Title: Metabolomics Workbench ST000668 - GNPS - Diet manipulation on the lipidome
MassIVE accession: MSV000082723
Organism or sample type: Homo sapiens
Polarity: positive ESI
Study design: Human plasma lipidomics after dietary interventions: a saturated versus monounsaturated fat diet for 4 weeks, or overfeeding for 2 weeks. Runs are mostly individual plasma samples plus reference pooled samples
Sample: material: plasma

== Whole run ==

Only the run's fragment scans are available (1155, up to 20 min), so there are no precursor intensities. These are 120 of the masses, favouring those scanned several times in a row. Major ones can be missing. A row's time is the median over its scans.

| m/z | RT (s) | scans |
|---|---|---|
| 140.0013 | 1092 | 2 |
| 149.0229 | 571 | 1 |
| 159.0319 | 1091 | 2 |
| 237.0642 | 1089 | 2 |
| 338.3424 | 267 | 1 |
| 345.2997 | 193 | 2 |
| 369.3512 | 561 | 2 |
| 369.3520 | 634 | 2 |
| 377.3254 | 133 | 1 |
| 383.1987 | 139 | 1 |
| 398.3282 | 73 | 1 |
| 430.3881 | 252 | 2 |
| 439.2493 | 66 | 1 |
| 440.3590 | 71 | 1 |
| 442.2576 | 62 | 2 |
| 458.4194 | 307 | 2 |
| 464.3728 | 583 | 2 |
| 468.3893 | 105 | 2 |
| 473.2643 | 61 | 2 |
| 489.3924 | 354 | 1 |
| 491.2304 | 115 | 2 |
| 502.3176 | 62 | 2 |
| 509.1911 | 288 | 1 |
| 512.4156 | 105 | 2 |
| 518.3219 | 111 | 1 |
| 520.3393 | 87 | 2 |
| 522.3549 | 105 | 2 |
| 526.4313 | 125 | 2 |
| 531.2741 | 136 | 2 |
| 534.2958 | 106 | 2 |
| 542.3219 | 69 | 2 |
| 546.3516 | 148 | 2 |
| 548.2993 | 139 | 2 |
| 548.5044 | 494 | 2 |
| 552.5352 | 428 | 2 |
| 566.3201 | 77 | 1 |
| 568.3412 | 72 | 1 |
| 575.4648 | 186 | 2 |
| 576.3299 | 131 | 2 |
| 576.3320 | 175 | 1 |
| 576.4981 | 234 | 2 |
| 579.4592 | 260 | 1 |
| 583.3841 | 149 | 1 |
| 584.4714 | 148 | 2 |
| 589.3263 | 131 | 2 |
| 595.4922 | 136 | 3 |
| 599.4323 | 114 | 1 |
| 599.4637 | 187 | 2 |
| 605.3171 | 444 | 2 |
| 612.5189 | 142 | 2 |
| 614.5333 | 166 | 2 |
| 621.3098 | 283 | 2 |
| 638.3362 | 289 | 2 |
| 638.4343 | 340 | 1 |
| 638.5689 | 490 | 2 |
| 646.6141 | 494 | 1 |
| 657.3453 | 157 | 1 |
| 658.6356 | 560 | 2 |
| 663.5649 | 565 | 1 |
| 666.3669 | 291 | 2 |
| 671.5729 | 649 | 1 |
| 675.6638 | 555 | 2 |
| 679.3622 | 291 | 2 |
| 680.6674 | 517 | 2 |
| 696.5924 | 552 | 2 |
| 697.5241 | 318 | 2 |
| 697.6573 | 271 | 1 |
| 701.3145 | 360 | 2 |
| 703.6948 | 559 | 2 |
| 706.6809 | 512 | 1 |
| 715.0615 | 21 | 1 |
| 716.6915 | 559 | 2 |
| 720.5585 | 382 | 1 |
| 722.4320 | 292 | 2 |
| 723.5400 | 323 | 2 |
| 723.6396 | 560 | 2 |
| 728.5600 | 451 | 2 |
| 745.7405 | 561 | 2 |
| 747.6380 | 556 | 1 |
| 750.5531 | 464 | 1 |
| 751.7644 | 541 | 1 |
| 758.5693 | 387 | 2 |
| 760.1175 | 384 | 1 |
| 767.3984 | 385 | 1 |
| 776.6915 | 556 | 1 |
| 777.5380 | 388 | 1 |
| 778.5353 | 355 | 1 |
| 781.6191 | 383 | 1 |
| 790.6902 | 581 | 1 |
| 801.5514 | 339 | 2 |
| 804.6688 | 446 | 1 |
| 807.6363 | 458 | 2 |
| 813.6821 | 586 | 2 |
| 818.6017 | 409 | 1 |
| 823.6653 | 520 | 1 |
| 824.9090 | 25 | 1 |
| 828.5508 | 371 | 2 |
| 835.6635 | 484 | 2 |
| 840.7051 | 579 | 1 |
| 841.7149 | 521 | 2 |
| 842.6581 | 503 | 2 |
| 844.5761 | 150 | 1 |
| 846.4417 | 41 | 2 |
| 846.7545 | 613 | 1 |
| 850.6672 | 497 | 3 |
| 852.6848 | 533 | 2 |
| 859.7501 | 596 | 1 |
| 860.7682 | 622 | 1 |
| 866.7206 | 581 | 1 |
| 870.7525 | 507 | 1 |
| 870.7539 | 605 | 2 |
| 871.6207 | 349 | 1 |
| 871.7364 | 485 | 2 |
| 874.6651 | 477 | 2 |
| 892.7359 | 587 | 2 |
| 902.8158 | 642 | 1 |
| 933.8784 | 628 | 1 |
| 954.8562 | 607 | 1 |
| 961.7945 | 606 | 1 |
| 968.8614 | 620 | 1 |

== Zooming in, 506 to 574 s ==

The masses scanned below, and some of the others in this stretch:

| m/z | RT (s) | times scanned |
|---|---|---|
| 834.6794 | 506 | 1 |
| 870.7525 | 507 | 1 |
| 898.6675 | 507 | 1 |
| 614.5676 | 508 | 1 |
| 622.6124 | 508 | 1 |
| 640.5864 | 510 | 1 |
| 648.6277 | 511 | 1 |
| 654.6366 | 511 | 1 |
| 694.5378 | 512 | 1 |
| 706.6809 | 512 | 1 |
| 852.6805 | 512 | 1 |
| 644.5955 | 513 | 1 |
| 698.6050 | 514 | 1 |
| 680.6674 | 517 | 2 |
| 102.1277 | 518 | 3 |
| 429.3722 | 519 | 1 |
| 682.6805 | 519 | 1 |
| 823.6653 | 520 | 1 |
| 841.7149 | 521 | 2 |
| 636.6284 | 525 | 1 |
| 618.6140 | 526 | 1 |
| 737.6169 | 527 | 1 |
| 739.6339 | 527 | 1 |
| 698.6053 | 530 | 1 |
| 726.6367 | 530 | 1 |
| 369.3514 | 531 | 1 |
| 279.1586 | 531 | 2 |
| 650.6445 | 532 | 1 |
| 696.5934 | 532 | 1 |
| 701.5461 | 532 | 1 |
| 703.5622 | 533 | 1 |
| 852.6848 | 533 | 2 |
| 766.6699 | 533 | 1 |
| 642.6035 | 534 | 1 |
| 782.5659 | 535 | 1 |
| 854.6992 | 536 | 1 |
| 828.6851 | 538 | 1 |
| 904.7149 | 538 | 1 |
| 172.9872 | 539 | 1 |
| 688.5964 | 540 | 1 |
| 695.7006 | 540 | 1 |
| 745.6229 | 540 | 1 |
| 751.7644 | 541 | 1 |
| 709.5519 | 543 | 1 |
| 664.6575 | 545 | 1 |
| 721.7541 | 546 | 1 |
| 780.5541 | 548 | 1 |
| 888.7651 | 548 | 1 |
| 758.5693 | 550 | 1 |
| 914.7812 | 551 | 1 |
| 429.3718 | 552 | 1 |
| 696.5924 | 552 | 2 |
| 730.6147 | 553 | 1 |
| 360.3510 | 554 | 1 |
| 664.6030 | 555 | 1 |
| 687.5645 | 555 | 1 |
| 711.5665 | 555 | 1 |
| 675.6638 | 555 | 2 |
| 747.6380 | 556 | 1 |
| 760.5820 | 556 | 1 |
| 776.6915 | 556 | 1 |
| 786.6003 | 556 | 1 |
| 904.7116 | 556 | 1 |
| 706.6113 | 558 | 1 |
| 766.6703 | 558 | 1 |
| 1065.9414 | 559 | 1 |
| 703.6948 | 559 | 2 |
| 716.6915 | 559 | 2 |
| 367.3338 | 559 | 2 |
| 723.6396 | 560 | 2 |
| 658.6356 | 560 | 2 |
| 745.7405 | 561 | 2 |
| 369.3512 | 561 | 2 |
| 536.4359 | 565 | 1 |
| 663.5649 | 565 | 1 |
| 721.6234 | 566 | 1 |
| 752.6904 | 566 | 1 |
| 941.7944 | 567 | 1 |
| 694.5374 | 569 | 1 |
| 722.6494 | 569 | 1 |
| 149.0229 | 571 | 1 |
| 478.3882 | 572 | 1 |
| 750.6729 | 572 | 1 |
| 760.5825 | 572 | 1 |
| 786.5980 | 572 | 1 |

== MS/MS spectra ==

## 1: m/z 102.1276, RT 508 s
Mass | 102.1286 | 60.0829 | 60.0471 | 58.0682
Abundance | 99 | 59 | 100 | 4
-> Ion formula probably C6H16N+. Some main peaks are unassigned, so the spectrum may be mixed.

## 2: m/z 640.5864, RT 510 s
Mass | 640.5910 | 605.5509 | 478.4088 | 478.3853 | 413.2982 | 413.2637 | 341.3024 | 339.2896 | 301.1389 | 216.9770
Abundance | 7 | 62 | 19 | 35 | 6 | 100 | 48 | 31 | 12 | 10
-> diacylglycerol; DG 18:0_18:1; C39H74O5; [M+NH4]+.
Annotated peaks: 640.5910 C39H78NO5+ (precursor) | 605.5509 C39H73O4+ (loss of H2O + NH3) | 339.2896 C21H39O3+

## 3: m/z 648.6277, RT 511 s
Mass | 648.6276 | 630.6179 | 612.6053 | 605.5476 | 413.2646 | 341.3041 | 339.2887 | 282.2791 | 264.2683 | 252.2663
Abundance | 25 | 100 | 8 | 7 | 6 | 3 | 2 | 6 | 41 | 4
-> Level 3: Cer 18:1;O2/24:1 | C42H81NO3 | [M+H]+.
Annotated peaks: 648.6276 C42H82NO3+ (precursor) | 630.6179 C42H80NO2+ (loss of H2O) | 612.6053 C42H78NO+ (loss of 2 H2O) | 282.2791 C18H36NO+ | 264.2683 C18H34N+

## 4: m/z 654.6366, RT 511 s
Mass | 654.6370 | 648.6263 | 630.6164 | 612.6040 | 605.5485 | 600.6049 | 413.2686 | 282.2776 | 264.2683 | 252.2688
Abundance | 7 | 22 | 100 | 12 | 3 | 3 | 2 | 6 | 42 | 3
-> Ion formula probably C41H84NO4+. Some main peaks are unassigned, so the spectrum may be mixed.

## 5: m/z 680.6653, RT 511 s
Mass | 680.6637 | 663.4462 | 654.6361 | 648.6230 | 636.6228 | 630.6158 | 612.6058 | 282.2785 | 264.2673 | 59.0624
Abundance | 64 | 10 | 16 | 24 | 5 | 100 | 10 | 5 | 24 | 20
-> Reads as inorganic or metal-containing ion. This scan alone may not settle the call.

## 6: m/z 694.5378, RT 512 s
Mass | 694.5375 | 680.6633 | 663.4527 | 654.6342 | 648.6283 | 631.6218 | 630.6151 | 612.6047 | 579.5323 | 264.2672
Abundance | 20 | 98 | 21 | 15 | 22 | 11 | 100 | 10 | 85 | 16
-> Ion formula probably C37H77NO8P+. This scan alone may not settle the call. Some main peaks are unassigned, so the spectrum may be mixed.

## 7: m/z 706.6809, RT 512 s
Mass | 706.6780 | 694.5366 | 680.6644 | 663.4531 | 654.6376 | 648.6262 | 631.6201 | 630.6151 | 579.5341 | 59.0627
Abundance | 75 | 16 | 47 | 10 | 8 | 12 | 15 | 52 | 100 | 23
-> Ranked ion formulas (unconfirmed): C44H88N3O3+, score 0.43.

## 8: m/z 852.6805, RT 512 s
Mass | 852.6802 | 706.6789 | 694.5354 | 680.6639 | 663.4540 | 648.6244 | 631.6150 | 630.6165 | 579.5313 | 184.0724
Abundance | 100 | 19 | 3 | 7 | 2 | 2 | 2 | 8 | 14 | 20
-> Lipid: PC O-42:4 (C50H94NO7P, [M+H]+).
Annotated peaks: 852.6802 C50H95NO7P+ (precursor) | 631.6150 C39H84O3P+ | 630.6165 C42H80NO2+ | 579.5313 C37H71O4+ | 184.0724 C5H15NO4P+

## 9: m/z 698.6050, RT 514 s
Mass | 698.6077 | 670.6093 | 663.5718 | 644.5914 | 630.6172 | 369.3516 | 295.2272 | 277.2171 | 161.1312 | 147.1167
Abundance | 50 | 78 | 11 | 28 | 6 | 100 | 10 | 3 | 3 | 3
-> Composition C45H80NO4+; not identified further. Likely class: Steroids and steroid derivatives.
Annotated peaks: 698.6077 C45H80NO4+ (precursor) | 670.6093 C44H80NO3+ (loss of CO) | 663.5718 C45H75O3+ (loss of H2O + NH3) | 369.3516 C27H45+ | 295.2272 C18H31O3+

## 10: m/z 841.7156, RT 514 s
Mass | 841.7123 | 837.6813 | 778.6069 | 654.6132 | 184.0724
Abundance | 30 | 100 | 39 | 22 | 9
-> Ion formula probably C49H98N2O6P+. Some main peaks are unassigned, so the spectrum may be mixed.

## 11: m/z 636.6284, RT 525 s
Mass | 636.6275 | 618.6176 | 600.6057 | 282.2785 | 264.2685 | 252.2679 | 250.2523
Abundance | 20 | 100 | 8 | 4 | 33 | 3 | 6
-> Level 3: Cer 18:1;O2/23:0 | C41H81NO3 | [M+H]+.
Annotated peaks: 636.6275 C41H82NO3+ (precursor) | 618.6176 C41H80NO2+ (loss of H2O) | 600.6057 C41H78NO+ (loss of 2 H2O) | 282.2785 C18H36NO+ | 264.2685 C18H34N+ | 250.2523 C17H32N+

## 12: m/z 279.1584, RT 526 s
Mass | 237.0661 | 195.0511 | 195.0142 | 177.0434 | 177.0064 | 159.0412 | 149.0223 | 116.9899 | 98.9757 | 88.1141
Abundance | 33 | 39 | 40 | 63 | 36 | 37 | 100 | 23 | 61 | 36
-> Likely formula C16H22O4 ([M+H]+, ion C16H23O4+). Some main peaks are unassigned, so the spectrum may be mixed.

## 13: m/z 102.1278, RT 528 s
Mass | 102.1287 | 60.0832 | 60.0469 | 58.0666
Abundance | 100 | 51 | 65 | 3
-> Ion formula probably C6H16N+.

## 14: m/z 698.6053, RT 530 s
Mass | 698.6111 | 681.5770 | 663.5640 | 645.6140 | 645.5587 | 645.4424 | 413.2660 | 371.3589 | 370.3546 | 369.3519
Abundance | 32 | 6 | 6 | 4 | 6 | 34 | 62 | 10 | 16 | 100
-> Composition C45H80NO4+; not identified further. This scan alone may not settle the call.

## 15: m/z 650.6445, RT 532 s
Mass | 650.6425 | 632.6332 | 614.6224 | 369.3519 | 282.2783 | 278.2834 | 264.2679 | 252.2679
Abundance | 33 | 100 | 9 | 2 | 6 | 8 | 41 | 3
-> ceramide; Cer 18:1;O2/24:0; C42H83NO3; [M+H]+.
Annotated peaks: 650.6425 C42H84NO3+ (precursor) | 632.6332 C42H82NO2+ (loss of H2O) | 614.6224 C42H80NO+ (loss of 2 H2O) | 282.2783 C18H36NO+ | 278.2834 C19H36N+ | 264.2679 C18H34N+

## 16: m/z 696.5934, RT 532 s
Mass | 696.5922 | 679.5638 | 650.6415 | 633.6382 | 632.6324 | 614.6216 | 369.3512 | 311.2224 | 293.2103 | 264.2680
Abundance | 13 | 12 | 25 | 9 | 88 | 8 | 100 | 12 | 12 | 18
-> Likely formula C45H74O4 ([M+NH4]+, ion C45H78NO4+). Likely class: Steroids and steroid derivatives. This scan alone may not settle the call.
Annotated peaks: 696.5922 C45H78NO4+ (precursor) | 679.5638 C45H75O4+ (loss of NH3) | 369.3512 C27H45+ | 311.2224 C18H31O4+ | 293.2103 C18H29O3+ | 264.2680 C18H34N+

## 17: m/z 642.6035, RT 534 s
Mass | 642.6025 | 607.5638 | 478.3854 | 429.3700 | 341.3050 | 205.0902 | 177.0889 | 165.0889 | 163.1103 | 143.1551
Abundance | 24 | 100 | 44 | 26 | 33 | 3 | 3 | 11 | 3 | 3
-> DG 18:0_18:0, C39H76O5, [M+NH4]+; diacylglycerol by its class-specific fragments.
Annotated peaks: 642.6025 C39H80NO5+ (precursor) | 607.5638 C39H75O4+ (loss of H2O + NH3) | 341.3050 C21H41O3+

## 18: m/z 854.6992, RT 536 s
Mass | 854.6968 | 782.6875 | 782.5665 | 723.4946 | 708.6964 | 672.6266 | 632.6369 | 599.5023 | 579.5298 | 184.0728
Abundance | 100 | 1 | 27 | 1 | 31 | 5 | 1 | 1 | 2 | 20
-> ether phosphatidylcholine; PC O-42:3; C50H96NO7P; [M+H]+.
Annotated peaks: 854.6968 C50H97NO7P+ (precursor) | 672.6266 C44H82NO3+ | 184.0728 C5H15NO4P+

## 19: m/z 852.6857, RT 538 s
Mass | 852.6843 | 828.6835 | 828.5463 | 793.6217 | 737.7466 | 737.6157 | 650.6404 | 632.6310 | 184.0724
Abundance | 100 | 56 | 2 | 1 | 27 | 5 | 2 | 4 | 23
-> Ion formula probably C50H95NO7P+.

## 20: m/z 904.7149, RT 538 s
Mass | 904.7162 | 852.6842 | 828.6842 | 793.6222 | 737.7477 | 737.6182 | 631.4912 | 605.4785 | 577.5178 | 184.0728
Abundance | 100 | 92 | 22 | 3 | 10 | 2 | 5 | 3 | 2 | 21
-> A weak lead: PC O-46:6, C54H98NO7P, [M+H]+.
Annotated peaks: 904.7162 C54H99NO7P+ (precursor) | 852.6842 C50H95NO7P+ (loss of C4H4) | 828.6842 C48H95NO7P+ (loss of C6H4) | 184.0728 C5H15NO4P+

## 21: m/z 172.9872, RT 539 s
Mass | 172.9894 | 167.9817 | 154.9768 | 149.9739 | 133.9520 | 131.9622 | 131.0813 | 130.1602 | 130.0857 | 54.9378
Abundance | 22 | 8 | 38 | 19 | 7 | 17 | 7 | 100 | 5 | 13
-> Mass differences fit H2O to 154.9768.

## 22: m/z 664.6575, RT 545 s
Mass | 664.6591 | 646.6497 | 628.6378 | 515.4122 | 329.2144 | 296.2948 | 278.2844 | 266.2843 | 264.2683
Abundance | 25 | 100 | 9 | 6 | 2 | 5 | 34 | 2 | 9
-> Composition C43H86NO3+; not identified further. Likely class: Sphingolipids.
Annotated peaks: 664.6591 C43H86NO3+ (precursor) | 646.6497 C43H84NO2+ (loss of H2O) | 628.6378 C43H82NO+ (loss of 2 H2O) | 296.2948 C19H38NO+ | 278.2844 C19H36N+ | 264.2683 C18H34N+

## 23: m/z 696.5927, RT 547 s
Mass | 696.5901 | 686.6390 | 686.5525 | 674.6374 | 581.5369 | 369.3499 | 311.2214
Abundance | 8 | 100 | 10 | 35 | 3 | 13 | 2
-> Composition C45H78NO4+; not identified further. This scan alone may not settle the call. Some main peaks are unassigned, so the spectrum may be mixed.

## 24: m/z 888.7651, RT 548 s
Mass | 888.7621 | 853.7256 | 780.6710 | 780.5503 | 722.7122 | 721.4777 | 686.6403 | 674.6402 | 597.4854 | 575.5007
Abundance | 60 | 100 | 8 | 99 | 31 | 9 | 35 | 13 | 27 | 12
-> Likely formula C55H98O7 ([M+NH4]+, ion C55H102NO7+). Likely class: Glycerolipids. This scan alone may not settle the call.
Annotated peaks: 888.7621 C55H102NO7+ (precursor) | 853.7256 C55H97O6+ (loss of H2O + NH3) | 780.6710 C47H90NO7+ | 575.5007 C37H67O4+

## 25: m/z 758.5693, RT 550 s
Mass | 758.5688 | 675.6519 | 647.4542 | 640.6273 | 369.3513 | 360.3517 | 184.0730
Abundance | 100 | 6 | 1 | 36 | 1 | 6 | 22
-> PC 34:2, C42H80NO8P, [M+H]+; phosphatidylcholine by its class-specific fragments.
Annotated peaks: 758.5688 C42H81NO8P+ (precursor) | 184.0730 C5H15NO4P+

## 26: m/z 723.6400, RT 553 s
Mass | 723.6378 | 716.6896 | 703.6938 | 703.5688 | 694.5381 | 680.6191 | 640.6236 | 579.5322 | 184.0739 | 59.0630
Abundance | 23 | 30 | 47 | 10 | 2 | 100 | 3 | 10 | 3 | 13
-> Ion formula probably C47H83N2O3+. Another ion of the same compound would help confirm this.

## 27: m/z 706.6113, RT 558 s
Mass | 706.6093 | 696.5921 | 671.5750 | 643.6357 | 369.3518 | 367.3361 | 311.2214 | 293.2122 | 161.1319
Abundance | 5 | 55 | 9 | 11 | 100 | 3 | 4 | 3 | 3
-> Lipid CE 20:4;O (C47H76O3, [M+NH4]+); chains and positions are not fixed.
Annotated peaks: 706.6093 C47H80NO3+ (precursor) | 671.5750 C47H75O2+ (loss of H2O + NH3) | 369.3518 C27H45+

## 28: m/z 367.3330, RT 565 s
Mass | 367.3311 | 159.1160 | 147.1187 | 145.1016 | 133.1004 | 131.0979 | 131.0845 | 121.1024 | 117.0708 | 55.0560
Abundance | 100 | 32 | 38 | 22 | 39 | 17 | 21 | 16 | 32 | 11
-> By mass alone: 159.1160 C12H15+, 145.1016 C11H13+, 133.1004 C10H13+, 117.0708 C9H9+.

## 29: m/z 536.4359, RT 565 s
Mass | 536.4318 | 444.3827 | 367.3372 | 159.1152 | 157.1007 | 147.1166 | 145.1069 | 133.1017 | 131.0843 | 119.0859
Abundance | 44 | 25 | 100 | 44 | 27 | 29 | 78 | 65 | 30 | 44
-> By mass alone: 157.1007 C12H13+, 147.1166 C11H15+, 133.1017 C10H13+, 119.0859 C9H11+.

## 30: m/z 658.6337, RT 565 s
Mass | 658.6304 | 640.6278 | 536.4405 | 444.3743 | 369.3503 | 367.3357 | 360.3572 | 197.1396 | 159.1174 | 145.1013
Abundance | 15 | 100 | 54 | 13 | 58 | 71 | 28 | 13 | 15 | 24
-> By mass alone: 159.1174 C12H15+, 145.1013 C11H13+.

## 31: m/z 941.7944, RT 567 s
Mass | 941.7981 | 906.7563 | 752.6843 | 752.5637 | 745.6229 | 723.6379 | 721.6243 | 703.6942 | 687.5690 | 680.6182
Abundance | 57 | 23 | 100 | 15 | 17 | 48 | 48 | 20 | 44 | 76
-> Ion formula probably C59H106NO7+. The selected precursor is its M+1 isotope peak.

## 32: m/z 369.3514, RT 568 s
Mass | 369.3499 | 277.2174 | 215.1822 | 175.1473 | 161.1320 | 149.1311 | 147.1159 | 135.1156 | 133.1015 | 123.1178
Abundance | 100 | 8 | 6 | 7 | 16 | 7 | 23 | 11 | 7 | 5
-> Composition C27H45+; not identified further. This scan alone may not settle the call.

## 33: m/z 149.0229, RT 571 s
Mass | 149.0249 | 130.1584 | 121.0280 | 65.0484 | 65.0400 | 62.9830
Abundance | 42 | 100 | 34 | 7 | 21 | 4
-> Ion formula probably C8H5O3+. This scan alone may not settle the call. Some main peaks are unassigned, so the spectrum may be mixed.

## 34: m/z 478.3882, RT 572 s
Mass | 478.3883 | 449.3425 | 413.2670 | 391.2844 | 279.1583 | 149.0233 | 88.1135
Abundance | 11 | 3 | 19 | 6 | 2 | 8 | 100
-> Ion formula probably C29H52NO4+. This scan alone may not settle the call.

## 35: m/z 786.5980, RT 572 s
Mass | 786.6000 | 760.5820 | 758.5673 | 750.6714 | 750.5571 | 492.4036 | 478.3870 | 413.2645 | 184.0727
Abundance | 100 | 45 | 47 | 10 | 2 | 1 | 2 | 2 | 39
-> Lipid: PC 36:2 (C44H84NO8P, [M+H]+).
Annotated peaks: 786.6000 C44H85NO8P+ (precursor) | 760.5820 C42H83NO8P+ (loss of C2H2) | 758.5673 C42H81NO8P+ (loss of C2H4) | 478.3870 C29H52NO4+ | 184.0727 C5H15NO4P+

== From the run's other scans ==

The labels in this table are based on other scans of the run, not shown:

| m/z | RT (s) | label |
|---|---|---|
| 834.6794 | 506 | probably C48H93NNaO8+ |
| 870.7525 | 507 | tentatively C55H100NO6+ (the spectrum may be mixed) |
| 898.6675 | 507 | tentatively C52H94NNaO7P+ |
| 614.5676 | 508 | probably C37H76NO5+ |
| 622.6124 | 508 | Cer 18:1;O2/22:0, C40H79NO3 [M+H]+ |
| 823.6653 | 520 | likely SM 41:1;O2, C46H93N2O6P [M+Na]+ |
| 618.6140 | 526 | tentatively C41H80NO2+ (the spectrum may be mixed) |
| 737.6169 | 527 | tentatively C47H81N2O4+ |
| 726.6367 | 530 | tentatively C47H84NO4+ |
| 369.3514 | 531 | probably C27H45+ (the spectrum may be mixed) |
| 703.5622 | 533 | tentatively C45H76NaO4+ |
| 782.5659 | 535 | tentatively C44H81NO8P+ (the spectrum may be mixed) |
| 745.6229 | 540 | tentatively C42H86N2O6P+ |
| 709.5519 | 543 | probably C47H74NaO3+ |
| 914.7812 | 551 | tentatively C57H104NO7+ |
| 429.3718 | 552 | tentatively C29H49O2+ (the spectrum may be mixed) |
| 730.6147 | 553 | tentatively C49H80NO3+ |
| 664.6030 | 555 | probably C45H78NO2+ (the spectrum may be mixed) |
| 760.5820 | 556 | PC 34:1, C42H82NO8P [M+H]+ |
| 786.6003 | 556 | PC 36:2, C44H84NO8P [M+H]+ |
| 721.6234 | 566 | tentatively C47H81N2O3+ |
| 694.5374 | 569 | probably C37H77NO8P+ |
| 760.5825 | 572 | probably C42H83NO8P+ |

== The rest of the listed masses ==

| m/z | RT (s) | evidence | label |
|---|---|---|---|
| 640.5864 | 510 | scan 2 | DG 18:0_18:1, C39H74O5 [M+NH4]+ |
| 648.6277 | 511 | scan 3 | Cer 18:1;O2/24:1, C42H81NO3 [M+H]+ |
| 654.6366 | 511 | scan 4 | tentatively C41H84NO4+ (the spectrum may be mixed) |
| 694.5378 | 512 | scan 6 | tentatively C37H77NO8P+ (the spectrum may be mixed) |
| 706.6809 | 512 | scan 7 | unknown |
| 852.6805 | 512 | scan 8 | PC O-42:4, C50H94NO7P [M+H]+ |
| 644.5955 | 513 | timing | probably [M+Na]+ of the molecule that gives 622.6124 (Cer 18:1;O2/22:0) |
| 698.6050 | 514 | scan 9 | C45H80NO4+ |
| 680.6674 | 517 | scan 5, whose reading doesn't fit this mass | unknown |
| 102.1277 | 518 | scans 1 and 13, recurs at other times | tentatively C6H16N+ (the spectrum may be mixed) (perhaps background, or a peak's tail) |
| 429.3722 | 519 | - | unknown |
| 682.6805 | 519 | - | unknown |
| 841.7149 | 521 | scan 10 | tentatively C49H98N2O6P+ (the spectrum may be mixed) |
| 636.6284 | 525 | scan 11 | Cer 18:1;O2/23:0, C41H81NO3 [M+H]+ |
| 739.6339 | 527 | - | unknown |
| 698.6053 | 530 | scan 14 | probably C45H80NO4+ |
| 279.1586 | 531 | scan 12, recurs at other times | probably C16H22O4 [M+H]+ (the spectrum may be mixed) (perhaps background, or a peak's tail) |
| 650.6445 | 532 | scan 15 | Cer 18:1;O2/24:0, C42H83NO3 [M+H]+ |
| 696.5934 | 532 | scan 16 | probably C45H74O4 [M+NH4]+ |
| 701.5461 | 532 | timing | probably [M+Na]+ of the molecule that gives 696.5934 (C45H74O4) |
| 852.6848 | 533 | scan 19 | tentatively C50H95NO7P+ |
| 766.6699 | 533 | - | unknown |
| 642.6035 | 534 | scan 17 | DG 18:0_18:0, C39H76O5 [M+NH4]+ |
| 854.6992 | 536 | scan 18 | PC O-42:3, C50H96NO7P [M+H]+ |
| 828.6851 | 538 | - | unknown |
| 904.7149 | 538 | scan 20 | tentatively PC O-46:6, C54H98NO7P [M+H]+ |
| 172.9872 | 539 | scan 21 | unknown |
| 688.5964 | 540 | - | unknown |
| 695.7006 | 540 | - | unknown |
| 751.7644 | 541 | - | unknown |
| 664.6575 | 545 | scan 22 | C43H86NO3+ |
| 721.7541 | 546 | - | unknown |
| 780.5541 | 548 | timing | probably [M+Na]+ of the molecule that gives 758.5693 (PC 34:2) |
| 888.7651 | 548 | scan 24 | probably C55H98O7 [M+NH4]+ |
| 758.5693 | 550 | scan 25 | PC 34:2, C42H80NO8P [M+H]+ |
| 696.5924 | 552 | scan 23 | probably C45H78NO4+ (the spectrum may be mixed) |
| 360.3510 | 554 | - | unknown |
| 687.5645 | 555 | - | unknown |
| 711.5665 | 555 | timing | probably [M+Na]+ of the molecule that gives 706.6113 (CE 20:4;O) |
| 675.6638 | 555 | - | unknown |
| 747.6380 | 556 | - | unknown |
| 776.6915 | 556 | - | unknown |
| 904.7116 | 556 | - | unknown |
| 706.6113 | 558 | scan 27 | CE 20:4;O, C47H76O3 [M+NH4]+ |
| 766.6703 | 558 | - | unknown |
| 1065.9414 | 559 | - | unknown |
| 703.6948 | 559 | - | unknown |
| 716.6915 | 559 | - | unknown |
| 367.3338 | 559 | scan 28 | unknown |
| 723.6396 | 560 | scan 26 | tentatively C47H83N2O3+ |
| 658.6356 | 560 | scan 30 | unknown |
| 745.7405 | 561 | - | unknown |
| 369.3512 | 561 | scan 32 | probably C27H45+ |
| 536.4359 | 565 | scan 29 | unknown |
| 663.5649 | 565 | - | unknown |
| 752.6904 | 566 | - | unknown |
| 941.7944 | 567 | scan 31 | perhaps an isotope peak of C59H106NO7+ |
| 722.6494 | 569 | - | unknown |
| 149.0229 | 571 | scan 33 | tentatively C8H5O3+ (the spectrum may be mixed) |
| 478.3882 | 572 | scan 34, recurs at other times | tentatively C29H52NO4+ (perhaps background, or a peak's tail) |
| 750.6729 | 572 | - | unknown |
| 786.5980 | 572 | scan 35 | PC 36:2, C44H84NO8P [M+H]+ |

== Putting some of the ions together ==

- At 508 s, 2 masses probably come from one molecule, Cer 18:1;O2/22:0 (C40H79NO3): 622.6124 [M+H]+ and 644.5955 [M+Na]+.
- At 532 s, 2 masses probably come from one molecule, C45H74O4: 696.5934 [M+NH4]+ and 701.5461 [M+Na]+.
- At 550 s, 2 masses probably come from one molecule, PC 34:2 (C42H80NO8P): 758.5693 [M+H]+ and 780.5541 [M+Na]+.
- At 558 s, 2 masses probably come from one molecule, CE 20:4;O (C47H76O3): 706.6113 [M+NH4]+ and 711.5665 [M+Na]+.